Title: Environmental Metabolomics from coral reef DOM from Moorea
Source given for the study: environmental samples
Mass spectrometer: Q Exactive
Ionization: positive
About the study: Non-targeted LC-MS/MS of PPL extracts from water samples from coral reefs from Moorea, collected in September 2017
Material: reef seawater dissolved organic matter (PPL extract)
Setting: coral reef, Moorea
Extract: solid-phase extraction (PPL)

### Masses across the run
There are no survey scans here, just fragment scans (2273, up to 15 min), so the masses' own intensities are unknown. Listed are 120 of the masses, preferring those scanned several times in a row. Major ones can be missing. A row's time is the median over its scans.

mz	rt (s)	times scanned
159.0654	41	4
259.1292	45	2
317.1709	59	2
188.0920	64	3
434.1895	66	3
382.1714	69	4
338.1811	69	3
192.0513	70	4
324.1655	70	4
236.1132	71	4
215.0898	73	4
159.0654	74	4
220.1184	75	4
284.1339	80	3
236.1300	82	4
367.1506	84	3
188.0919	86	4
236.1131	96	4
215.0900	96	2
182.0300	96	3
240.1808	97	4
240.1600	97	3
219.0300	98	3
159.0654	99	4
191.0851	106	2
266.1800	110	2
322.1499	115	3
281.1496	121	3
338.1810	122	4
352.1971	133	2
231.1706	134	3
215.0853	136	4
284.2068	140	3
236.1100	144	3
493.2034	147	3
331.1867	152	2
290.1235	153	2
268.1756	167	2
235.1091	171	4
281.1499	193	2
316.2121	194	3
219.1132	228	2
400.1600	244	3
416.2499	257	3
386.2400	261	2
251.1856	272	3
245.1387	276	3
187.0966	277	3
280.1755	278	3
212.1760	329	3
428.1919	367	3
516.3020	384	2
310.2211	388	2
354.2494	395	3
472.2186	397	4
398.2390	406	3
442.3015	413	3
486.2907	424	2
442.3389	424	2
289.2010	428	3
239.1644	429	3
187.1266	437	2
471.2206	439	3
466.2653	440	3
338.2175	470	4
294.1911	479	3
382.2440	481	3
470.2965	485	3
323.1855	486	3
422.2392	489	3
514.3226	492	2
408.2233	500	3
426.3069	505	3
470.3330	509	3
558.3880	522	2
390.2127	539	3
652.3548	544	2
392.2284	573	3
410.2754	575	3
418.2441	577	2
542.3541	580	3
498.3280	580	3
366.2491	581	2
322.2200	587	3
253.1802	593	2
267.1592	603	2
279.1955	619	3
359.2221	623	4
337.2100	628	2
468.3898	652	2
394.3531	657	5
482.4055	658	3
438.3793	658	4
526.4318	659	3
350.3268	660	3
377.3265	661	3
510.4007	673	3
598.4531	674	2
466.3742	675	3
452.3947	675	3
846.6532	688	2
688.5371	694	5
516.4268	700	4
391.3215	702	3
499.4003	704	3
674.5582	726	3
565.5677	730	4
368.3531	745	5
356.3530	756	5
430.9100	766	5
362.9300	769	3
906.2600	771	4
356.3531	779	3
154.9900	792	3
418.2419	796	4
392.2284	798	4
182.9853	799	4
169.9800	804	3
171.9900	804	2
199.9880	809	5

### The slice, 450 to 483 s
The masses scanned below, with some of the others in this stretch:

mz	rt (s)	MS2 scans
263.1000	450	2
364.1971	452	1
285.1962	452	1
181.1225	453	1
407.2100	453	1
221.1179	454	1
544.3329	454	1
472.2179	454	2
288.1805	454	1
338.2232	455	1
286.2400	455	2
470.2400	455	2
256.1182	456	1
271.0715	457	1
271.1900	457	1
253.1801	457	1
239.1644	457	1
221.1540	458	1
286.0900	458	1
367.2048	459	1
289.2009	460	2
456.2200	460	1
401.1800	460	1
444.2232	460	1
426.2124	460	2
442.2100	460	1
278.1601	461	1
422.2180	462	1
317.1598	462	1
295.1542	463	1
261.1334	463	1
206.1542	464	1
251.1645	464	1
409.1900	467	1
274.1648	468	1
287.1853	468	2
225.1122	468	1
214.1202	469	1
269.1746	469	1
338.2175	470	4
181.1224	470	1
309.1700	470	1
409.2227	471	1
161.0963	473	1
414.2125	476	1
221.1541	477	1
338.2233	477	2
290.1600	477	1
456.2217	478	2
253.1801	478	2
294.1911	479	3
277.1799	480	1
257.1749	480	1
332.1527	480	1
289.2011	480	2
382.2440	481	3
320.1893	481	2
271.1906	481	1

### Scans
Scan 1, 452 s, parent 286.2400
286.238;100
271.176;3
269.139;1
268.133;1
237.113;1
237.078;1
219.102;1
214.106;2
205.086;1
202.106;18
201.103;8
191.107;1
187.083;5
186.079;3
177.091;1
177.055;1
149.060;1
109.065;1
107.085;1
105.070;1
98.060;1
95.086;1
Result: Unknown.

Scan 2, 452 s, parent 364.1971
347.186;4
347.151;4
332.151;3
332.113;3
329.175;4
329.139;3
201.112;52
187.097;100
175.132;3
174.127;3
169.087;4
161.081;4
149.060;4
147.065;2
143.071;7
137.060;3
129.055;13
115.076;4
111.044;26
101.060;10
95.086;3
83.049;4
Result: Likely formula C16H26O8 ([M+NH4]+, ion C16H30NO8+). Confidence 0.97.
Assigned peaks: 83.049 = C5H7O+; 101.060 = C5H9O2+; 111.044 = C6H7O2+; 115.076 = C6H11O2+; 129.055 = C6H9O3+; 143.071 = C7H11O3+; 149.060 = C9H9O2+; 169.087 = C9H13O3+; 187.097 = C9H15O4+; 201.112 = C10H17O4+

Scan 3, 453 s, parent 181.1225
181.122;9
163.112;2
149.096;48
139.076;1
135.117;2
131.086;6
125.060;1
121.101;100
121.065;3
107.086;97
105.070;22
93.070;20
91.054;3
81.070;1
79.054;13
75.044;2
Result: The ion is C11H17O2+. Confidence 1.00.
Assigned peaks: 79.054 = C6H7+; 93.070 = C7H9+; 105.070 = C8H9+; 107.086 = C8H11+; 121.101 = C9H13+; 131.086 = C10H11+; 149.096 = C10H13O+; 181.122 = C11H17O2+ (precursor)

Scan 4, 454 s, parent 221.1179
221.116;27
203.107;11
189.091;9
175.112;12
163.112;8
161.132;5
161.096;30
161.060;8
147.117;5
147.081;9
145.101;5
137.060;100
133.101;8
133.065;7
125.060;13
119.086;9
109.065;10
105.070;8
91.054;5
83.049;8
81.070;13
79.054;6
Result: The ion is C13H17O3+. Confidence 1.00.
Assigned peaks: 79.054 = C6H7+; 81.070 = C6H9+; 83.049 = C5H7O+; 91.054 = C7H7+; 105.070 = C8H9+; 109.065 = C7H9O+; 119.086 = C9H11+; 125.060 = C7H9O2+; 133.065 = C9H9O+; 133.101 = C10H13+; 137.060 = C8H9O2+; 145.101 = C11H13+; 147.081 = C10H11O+; 147.117 = C11H15+; 161.060 = C10H9O2+; 161.096 = C11H13O+; 163.112 = C11H15O+; 175.112 = C12H15O+; 189.091 = C12H13O2+; 203.107 = C13H15O2+; 221.116 = C13H17O3+ (precursor)

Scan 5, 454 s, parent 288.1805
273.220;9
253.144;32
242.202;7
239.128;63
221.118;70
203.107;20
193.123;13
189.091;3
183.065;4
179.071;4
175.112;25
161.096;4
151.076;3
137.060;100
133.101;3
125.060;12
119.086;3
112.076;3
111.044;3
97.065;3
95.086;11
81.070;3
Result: Likely formula C14H22O5 ([M+NH4]+, ion C14H26NO5+). Confidence 0.99.
Assigned peaks: 95.086 = C7H11+; 125.060 = C7H9O2+; 137.060 = C8H9O2+; 161.096 = C11H13O+; 175.112 = C12H15O+; 193.123 = C12H17O2+; 203.107 = C13H15O2+; 221.118 = C13H17O3+; 239.128 = C13H19O4+; 253.144 = C14H21O4+

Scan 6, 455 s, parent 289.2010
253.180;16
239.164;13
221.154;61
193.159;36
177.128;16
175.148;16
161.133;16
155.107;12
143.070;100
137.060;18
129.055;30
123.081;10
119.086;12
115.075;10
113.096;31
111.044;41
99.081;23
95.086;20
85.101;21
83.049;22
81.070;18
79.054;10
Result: Likely formula C15H28O5 ([M+H]+, ion C15H29O5+). Confidence 0.99.
Assigned peaks: 79.054 = C6H7+; 81.070 = C6H9+; 83.049 = C5H7O+; 85.101 = C6H13+; 95.086 = C7H11+; 99.081 = C6H11O+; 111.044 = C6H7O2+; 113.096 = C7H13O+; 115.075 = C6H11O2+; 119.086 = C9H11+; 123.081 = C8H11O+; 129.055 = C6H9O3+; 137.060 = C8H9O2+; 143.070 = C7H11O3+; 155.107 = C9H15O2+; 161.133 = C12H17+; 175.148 = C13H19+; 177.128 = C12H17O+; 193.159 = C13H21O+; 221.154 = C14H21O2+; 239.164 = C14H23O3+; 253.180 = C15H25O3+

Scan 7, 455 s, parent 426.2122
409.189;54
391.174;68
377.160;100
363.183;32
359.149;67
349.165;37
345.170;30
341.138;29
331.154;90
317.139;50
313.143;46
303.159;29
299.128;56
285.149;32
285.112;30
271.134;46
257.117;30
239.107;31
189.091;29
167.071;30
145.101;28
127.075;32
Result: Likely formula C21H28O8 ([M+NH4]+, ion C21H32NO8+). Confidence 0.93.
Assigned peaks: 127.075 = C7H11O2+; 145.101 = C11H13+; 167.071 = C9H11O3+; 189.091 = C12H13O2+; 285.149 = C18H21O3+; 299.128 = C18H19O4+; 303.159 = C18H23O4+; 313.143 = C19H21O4+; 317.139 = C18H21O5+; 331.154 = C19H23O5+; 341.138 = C20H21O5+; 345.170 = C20H25O5+; 349.165 = C19H25O6+; 359.149 = C20H23O6+; 377.160 = C20H25O7+

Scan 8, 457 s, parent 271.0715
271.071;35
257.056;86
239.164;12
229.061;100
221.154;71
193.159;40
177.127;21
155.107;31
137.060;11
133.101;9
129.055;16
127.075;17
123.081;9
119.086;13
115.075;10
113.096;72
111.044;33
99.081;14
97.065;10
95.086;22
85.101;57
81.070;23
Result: Mass differences fit C2H2O to 229.061. Small ions: 155.107 C9H15O2+, 137.060 C8H9O2+, 133.101 C10H13+, 129.055 C6H9O3+, 127.075 C7H11O2+, 123.081 C8H11O+, 119.086 C9H11+, 115.075 C6H11O2+, 113.096 C7H13O+, 111.044 C6H7O2+, 99.081 C6H11O+, 97.065 C6H9O+, 95.086 C7H11+, 85.101 C6H13+, 81.070 C6H9+.

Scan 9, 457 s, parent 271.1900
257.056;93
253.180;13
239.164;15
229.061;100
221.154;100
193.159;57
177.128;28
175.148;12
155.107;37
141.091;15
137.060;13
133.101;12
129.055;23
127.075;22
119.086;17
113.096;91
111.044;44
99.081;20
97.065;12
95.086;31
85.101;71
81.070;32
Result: Elutes with scan 6, and the two masses fit one molecule, C15H28O5, as [M+H]+ there and [M+H-H2O]+ here. So this ion is probably C15H27O4+.
Assigned peaks: 81.070 = C6H9+; 85.101 = C6H13+; 95.086 = C7H11+; 97.065 = C6H9O+; 99.081 = C6H11O+; 111.044 = C6H7O2+; 113.096 = C7H13O+; 119.086 = C9H11+; 127.075 = C7H11O2+; 129.055 = C6H9O3+; 133.101 = C10H13+; 137.060 = C8H9O2+; 141.091 = C8H13O2+; 155.107 = C9H15O2+; 175.148 = C13H19+; 177.128 = C12H17O+; 193.159 = C13H21O+; 221.154 = C14H21O2+; 239.164 = C14H23O3+; 253.180 = C15H25O3+

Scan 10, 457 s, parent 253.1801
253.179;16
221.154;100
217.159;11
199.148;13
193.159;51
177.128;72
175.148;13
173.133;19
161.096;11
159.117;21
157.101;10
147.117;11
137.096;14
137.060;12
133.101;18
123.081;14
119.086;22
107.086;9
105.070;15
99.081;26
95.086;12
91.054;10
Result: Appears at about the same time as scan 6, and together they fit one molecule, C15H28O5, as [M+H]+ there and [M+H-2H2O]+ here. That would make the ion C15H25O3+.
Assigned peaks: 91.054 = C7H7+; 95.086 = C7H11+; 99.081 = C6H11O+; 105.070 = C8H9+; 107.086 = C8H11+; 119.086 = C9H11+; 123.081 = C8H11O+; 133.101 = C10H13+; 137.060 = C8H9O2+; 137.096 = C9H13O+; 147.117 = C11H15+; 157.101 = C12H13+; 159.117 = C12H15+; 173.133 = C13H17+; 175.148 = C13H19+; 177.128 = C12H17O+; 193.159 = C13H21O+; 199.148 = C15H19+; 217.159 = C15H21O+; 221.154 = C14H21O2+; 253.179 = C15H25O3+ (precursor)

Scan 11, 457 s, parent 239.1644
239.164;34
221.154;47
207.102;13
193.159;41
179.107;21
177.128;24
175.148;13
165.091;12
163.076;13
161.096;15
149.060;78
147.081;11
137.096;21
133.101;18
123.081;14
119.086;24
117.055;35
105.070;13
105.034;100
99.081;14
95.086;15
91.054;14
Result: The ion is C14H23O3+. Confidence 1.00.
Assigned peaks: 91.054 = C7H7+; 95.086 = C7H11+; 99.081 = C6H11O+; 105.034 = C7H5O+; 105.070 = C8H9+; 117.055 = C5H9O3+; 119.086 = C9H11+; 123.081 = C8H11O+; 133.101 = C10H13+; 137.096 = C9H13O+; 161.096 = C11H13O+; 165.091 = C10H13O2+; 175.148 = C13H19+; 177.128 = C12H17O+; 179.107 = C11H15O2+; 193.159 = C13H21O+; 221.154 = C14H21O2+; 239.164 = C14H23O3+ (precursor)

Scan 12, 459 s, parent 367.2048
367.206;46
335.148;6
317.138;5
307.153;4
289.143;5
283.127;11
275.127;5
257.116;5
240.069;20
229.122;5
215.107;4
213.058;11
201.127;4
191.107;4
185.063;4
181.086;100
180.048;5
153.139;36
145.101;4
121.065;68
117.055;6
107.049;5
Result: Likely formula C19H30N2O3S ([M+H]+, ion C19H31N2O3S+). This scan alone may not settle the call. Confidence 0.74.
Structure candidates for C19H30N2O3S [M+H]+, most likely first: 0.13 O=C(CSCCO)NCCCOc1cccc(CN2CCCCC2)c1; 0.05 COc1ccc(CN(C(=S)NC(C)C)C2CCCC2)c(OC)c1OC; 0.82 not listed
Assigned peaks: 107.049 = C7H7O+; 117.055 = C5H9O3+; 121.065 = C8H9O+; 153.139 = C9H17N2+; 180.048 = C9H10NOS+; 181.086 = C10H13O3+; 185.063 = C9H13O2S+; 201.127 = C14H17O+; 213.058 = C10H13O3S+; 215.107 = C14H15O2+; 229.122 = C15H17O2+; 240.069 = C11H14NO3S+; 283.127 = C17H19N2S+; 367.206 = C19H31N2O3S+ (precursor)

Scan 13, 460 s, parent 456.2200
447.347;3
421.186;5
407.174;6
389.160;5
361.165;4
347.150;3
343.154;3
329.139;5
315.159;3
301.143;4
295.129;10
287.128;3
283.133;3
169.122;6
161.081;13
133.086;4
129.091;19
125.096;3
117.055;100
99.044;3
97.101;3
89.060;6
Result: Small ions: 169.122 C10H17O2+, 161.081 C7H13O4+, 129.091 C7H13O2+, 117.055 C5H9O3+, 89.060 C4H9O2+.

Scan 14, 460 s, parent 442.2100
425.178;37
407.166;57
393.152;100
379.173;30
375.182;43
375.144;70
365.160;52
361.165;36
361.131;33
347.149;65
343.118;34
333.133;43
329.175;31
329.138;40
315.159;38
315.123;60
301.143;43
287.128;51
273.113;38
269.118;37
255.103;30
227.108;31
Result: Unknown.

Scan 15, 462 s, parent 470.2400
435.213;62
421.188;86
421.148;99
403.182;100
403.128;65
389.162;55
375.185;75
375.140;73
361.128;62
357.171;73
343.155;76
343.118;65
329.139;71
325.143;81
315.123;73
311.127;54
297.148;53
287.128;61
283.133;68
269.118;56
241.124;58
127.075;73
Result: Likely formula C23H32O9 ([M+NH4]+, ion C23H36NO9+).

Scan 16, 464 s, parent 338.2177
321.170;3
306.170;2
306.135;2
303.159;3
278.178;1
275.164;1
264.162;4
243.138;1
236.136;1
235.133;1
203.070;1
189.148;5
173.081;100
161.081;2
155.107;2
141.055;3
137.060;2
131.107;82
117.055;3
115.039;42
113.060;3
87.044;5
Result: Likely formula C15H28O7 ([M+NH4]+, ion C15H32NO7+). Confidence 0.96.
Assigned peaks: 87.044 = C4H7O2+; 115.039 = C5H7O3+; 131.107 = C7H15O2+; 173.081 = C8H13O4+; 189.148 = C10H21O3+

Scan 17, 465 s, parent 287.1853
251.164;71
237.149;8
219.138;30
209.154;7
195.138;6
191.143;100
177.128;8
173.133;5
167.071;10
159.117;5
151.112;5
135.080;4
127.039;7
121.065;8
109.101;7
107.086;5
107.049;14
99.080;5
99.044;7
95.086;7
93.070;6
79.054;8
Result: Likely formula C15H26O5 ([M+H]+, ion C15H27O5+). Confidence 0.98.
Assigned peaks: 79.054 = C6H7+; 93.070 = C7H9+; 95.086 = C7H11+; 99.044 = C5H7O2+; 99.080 = C6H11O+; 107.049 = C7H7O+; 107.086 = C8H11+; 109.101 = C8H13+; 121.065 = C8H9O+; 127.039 = C6H7O3+; 135.080 = C9H11O+; 151.112 = C10H15O+; 159.117 = C12H15+; 173.133 = C13H17+; 177.128 = C12H17O+; 191.143 = C13H19O+; 195.138 = C12H19O2+; 209.154 = C13H21O2+; 219.138 = C14H19O2+; 237.149 = C14H21O3+; 251.164 = C15H23O3+

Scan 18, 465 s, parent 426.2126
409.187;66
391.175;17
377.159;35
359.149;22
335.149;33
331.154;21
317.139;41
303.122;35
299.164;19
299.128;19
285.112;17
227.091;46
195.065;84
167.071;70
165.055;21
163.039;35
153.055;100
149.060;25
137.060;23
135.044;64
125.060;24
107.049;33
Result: Likely formula C21H28O8 ([M+NH4]+, ion C21H32NO8+). This scan alone may not settle the call. Confidence 0.84.
Assigned peaks: 107.049 = C7H7O+; 125.060 = C7H9O2+; 135.044 = C8H7O2+; 137.060 = C8H9O2+; 149.060 = C9H9O2+; 153.055 = C8H9O3+; 163.039 = C9H7O3+; 165.055 = C9H9O3+; 167.071 = C9H11O3+; 195.065 = C10H11O4+; 227.091 = C11H15O5+; 299.128 = C18H19O4+; 299.164 = C19H23O3+; 317.139 = C18H21O5+; 331.154 = C19H23O5+; 335.149 = C18H23O6+; 359.149 = C20H23O6+; 377.159 = C20H25O7+; 391.175 = C21H27O7+; 409.187 = C21H29O8+

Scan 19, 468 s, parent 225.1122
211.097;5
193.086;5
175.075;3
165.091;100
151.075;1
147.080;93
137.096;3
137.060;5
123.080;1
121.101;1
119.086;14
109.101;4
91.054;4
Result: The ion is C12H17O4+. Confidence 1.00.
Assigned peaks: 119.086 = C9H11+; 137.060 = C8H9O2+; 147.080 = C10H11O+; 165.091 = C10H13O2+; 193.086 = C11H13O3+; 211.097 = C11H15O4+

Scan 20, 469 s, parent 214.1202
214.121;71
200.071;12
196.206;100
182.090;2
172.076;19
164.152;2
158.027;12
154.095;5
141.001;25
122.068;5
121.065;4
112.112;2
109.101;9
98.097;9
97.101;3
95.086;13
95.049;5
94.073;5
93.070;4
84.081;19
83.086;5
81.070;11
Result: Tentative composition C12H17NNaO+. Another ion of the same compound would help confirm this.

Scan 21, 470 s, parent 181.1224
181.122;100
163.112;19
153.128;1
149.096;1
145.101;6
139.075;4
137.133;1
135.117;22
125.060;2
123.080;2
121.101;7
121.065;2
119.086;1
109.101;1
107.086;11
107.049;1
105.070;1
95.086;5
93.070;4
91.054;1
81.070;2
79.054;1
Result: [M+H]+ of Dihydroactinidiolide (C11H16O2); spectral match. CC1(C)CCCC2(C)OC(=O)C=C12.
Assigned peaks: 79.054 = C6H7+; 81.070 = C6H9+; 91.054 = C7H7+; 93.070 = C7H9+; 95.086 = C7H11+; 105.070 = C8H9+; 107.049 = C7H7O+; 107.086 = C8H11+; 109.101 = C8H13+; 119.086 = C9H11+; 121.065 = C8H9O+; 121.101 = C9H13+; 123.080 = C8H11O+; 125.060 = C7H9O2+; 135.117 = C10H15+; 137.133 = C10H17+; 139.075 = C8H11O2+; 145.101 = C11H13+; 153.128 = C10H17O+; 163.112 = C11H15O+; 181.122 = C11H17O2+ (precursor)

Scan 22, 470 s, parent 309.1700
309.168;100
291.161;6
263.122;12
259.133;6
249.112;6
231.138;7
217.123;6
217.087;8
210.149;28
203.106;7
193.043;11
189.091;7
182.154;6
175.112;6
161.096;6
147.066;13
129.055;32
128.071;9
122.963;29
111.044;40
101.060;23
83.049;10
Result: Small ions: 147.066 C6H11O4+, 129.055 C6H9O3+, 128.071 C6H10NO2+, 111.044 C6H7O2+, 101.060 C5H9O2+, 83.049 C5H7O+.

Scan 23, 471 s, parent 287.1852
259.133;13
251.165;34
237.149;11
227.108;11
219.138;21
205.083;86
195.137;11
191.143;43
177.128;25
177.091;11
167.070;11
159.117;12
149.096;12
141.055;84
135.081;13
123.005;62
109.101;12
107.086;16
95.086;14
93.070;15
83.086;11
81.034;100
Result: Tentative composition C15H27O5+. Another ion of the same compound would help confirm this. Confidence 0.88.
Assigned peaks: 81.034 = C5H5O+; 83.086 = C6H11+; 93.070 = C7H9+; 95.086 = C7H11+; 107.086 = C8H11+; 109.101 = C8H13+; 135.081 = C9H11O+; 141.055 = C7H9O3+; 149.096 = C10H13O+; 159.117 = C12H15+; 177.128 = C12H17O+; 191.143 = C13H19O+; 195.137 = C12H19O2+; 219.138 = C14H19O2+; 237.149 = C14H21O3+; 251.165 = C15H23O3+

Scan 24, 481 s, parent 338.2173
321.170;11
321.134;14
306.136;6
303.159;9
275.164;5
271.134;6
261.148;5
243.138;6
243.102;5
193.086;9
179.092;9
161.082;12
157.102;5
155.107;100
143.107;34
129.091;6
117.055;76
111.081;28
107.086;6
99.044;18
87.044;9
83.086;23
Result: Small ions: 161.082 C8H9N4+, 143.107 C8H15O2+, 129.091 C7H13O2+, 117.055 C5H9O3+, 111.081 C7H11O+, 107.086 C8H11+, 99.044 C5H7O2+, 87.044 C4H7O2+, 83.086 C6H11+. Candidate ion formulas, none certain: C15H32NO7+ 0.33.

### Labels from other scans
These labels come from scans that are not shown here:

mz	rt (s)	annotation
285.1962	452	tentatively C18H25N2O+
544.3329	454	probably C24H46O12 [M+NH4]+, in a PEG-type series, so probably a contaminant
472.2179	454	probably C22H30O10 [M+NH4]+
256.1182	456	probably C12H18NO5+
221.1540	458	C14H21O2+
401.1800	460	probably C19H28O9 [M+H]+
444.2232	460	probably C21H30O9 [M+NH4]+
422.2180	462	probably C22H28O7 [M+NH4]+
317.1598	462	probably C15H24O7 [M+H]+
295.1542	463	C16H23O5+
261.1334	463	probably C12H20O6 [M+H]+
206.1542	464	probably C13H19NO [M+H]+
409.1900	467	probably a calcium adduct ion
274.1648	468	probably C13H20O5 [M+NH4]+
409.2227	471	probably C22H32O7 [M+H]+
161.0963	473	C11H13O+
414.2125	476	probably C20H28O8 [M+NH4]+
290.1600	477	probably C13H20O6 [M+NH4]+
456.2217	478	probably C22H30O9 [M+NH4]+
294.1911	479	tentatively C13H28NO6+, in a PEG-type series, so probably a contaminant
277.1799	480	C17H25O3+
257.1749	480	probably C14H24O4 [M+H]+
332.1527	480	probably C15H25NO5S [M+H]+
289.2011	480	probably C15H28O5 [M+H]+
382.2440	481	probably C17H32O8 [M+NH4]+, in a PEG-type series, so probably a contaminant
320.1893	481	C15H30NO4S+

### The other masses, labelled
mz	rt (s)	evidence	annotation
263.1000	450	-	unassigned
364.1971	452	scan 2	probably C16H26O8 [M+NH4]+
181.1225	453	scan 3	C11H17O2+
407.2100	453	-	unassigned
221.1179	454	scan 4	C13H17O3+
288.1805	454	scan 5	probably C14H22O5 [M+NH4]+
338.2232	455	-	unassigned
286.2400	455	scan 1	unassigned
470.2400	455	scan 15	probably C23H32O9 [M+NH4]+
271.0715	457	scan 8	unassigned
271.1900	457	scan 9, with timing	probably [M+H-H2O]+ of the molecule that gives 289.2009 (C15H28O5)
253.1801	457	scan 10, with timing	probably [M+H-2H2O]+ of the molecule that gives 289.2009 (C15H28O5)
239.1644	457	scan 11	C14H23O3+
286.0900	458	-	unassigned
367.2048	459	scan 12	probably C19H30N2O3S [M+H]+
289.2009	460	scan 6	probably C15H28O5 [M+H]+
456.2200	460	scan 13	unassigned
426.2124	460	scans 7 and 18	probably C21H28O8 [M+NH4]+
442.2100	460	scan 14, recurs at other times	unassigned (perhaps background, or a peak's tail)
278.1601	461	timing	probably [M+NH4]+ of the molecule that gives 261.1334 (C12H20O6)
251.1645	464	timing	probably [M+H-2H2O]+ of the molecule that gives 287.1853 (C15H26O5)
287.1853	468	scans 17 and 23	probably C15H26O5 [M+H]+
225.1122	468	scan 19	C12H17O4+
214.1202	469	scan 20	tentatively C12H17NNaO+
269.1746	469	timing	probably [M+H-H2O]+ of the molecule that gives 287.1853 (C15H26O5)
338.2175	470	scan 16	probably C15H28O7 [M+NH4]+, in a PEG-type series, so probably a contaminant
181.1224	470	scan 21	putatively Dihydroactinidiolide, C11H16O2 [M+H]+
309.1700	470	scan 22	unassigned
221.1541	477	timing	probably [M+H-2H2O]+ of the molecule that gives 257.1749 (C14H24O4)
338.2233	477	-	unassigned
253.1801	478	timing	probably [M+H-2H2O]+ of the molecule that gives 289.2011 (C15H28O5)
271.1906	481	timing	probably [M+H-H2O]+ of the molecule that gives 289.2011 (C15H28O5)

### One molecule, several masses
- At 460 s, 3 masses probably come from one molecule, C15H28O5: 289.2009 [M+H]+, 271.1900 [M+H-H2O]+ and 253.1801 [M+H-2H2O]+.
- At 463 s, 2 masses probably come from one molecule, C12H20O6: 261.1334 [M+H]+ and 278.1601 [M+NH4]+.
- At 468 s, 3 masses probably come from one molecule, C15H26O5: 287.1853 [M+H]+, 269.1746 [M+H-H2O]+ and 251.1645 [M+H-2H2O]+.
- At 480 s, 2 masses probably come from one molecule, C14H24O4: 257.1749 [M+H]+ and 221.1541 [M+H-2H2O]+.
- At 480 s, 3 masses probably come from one molecule, C15H28O5: 289.2011 [M+H]+, 271.1906 [M+H-H2O]+ and 253.1801 [M+H-2H2O]+.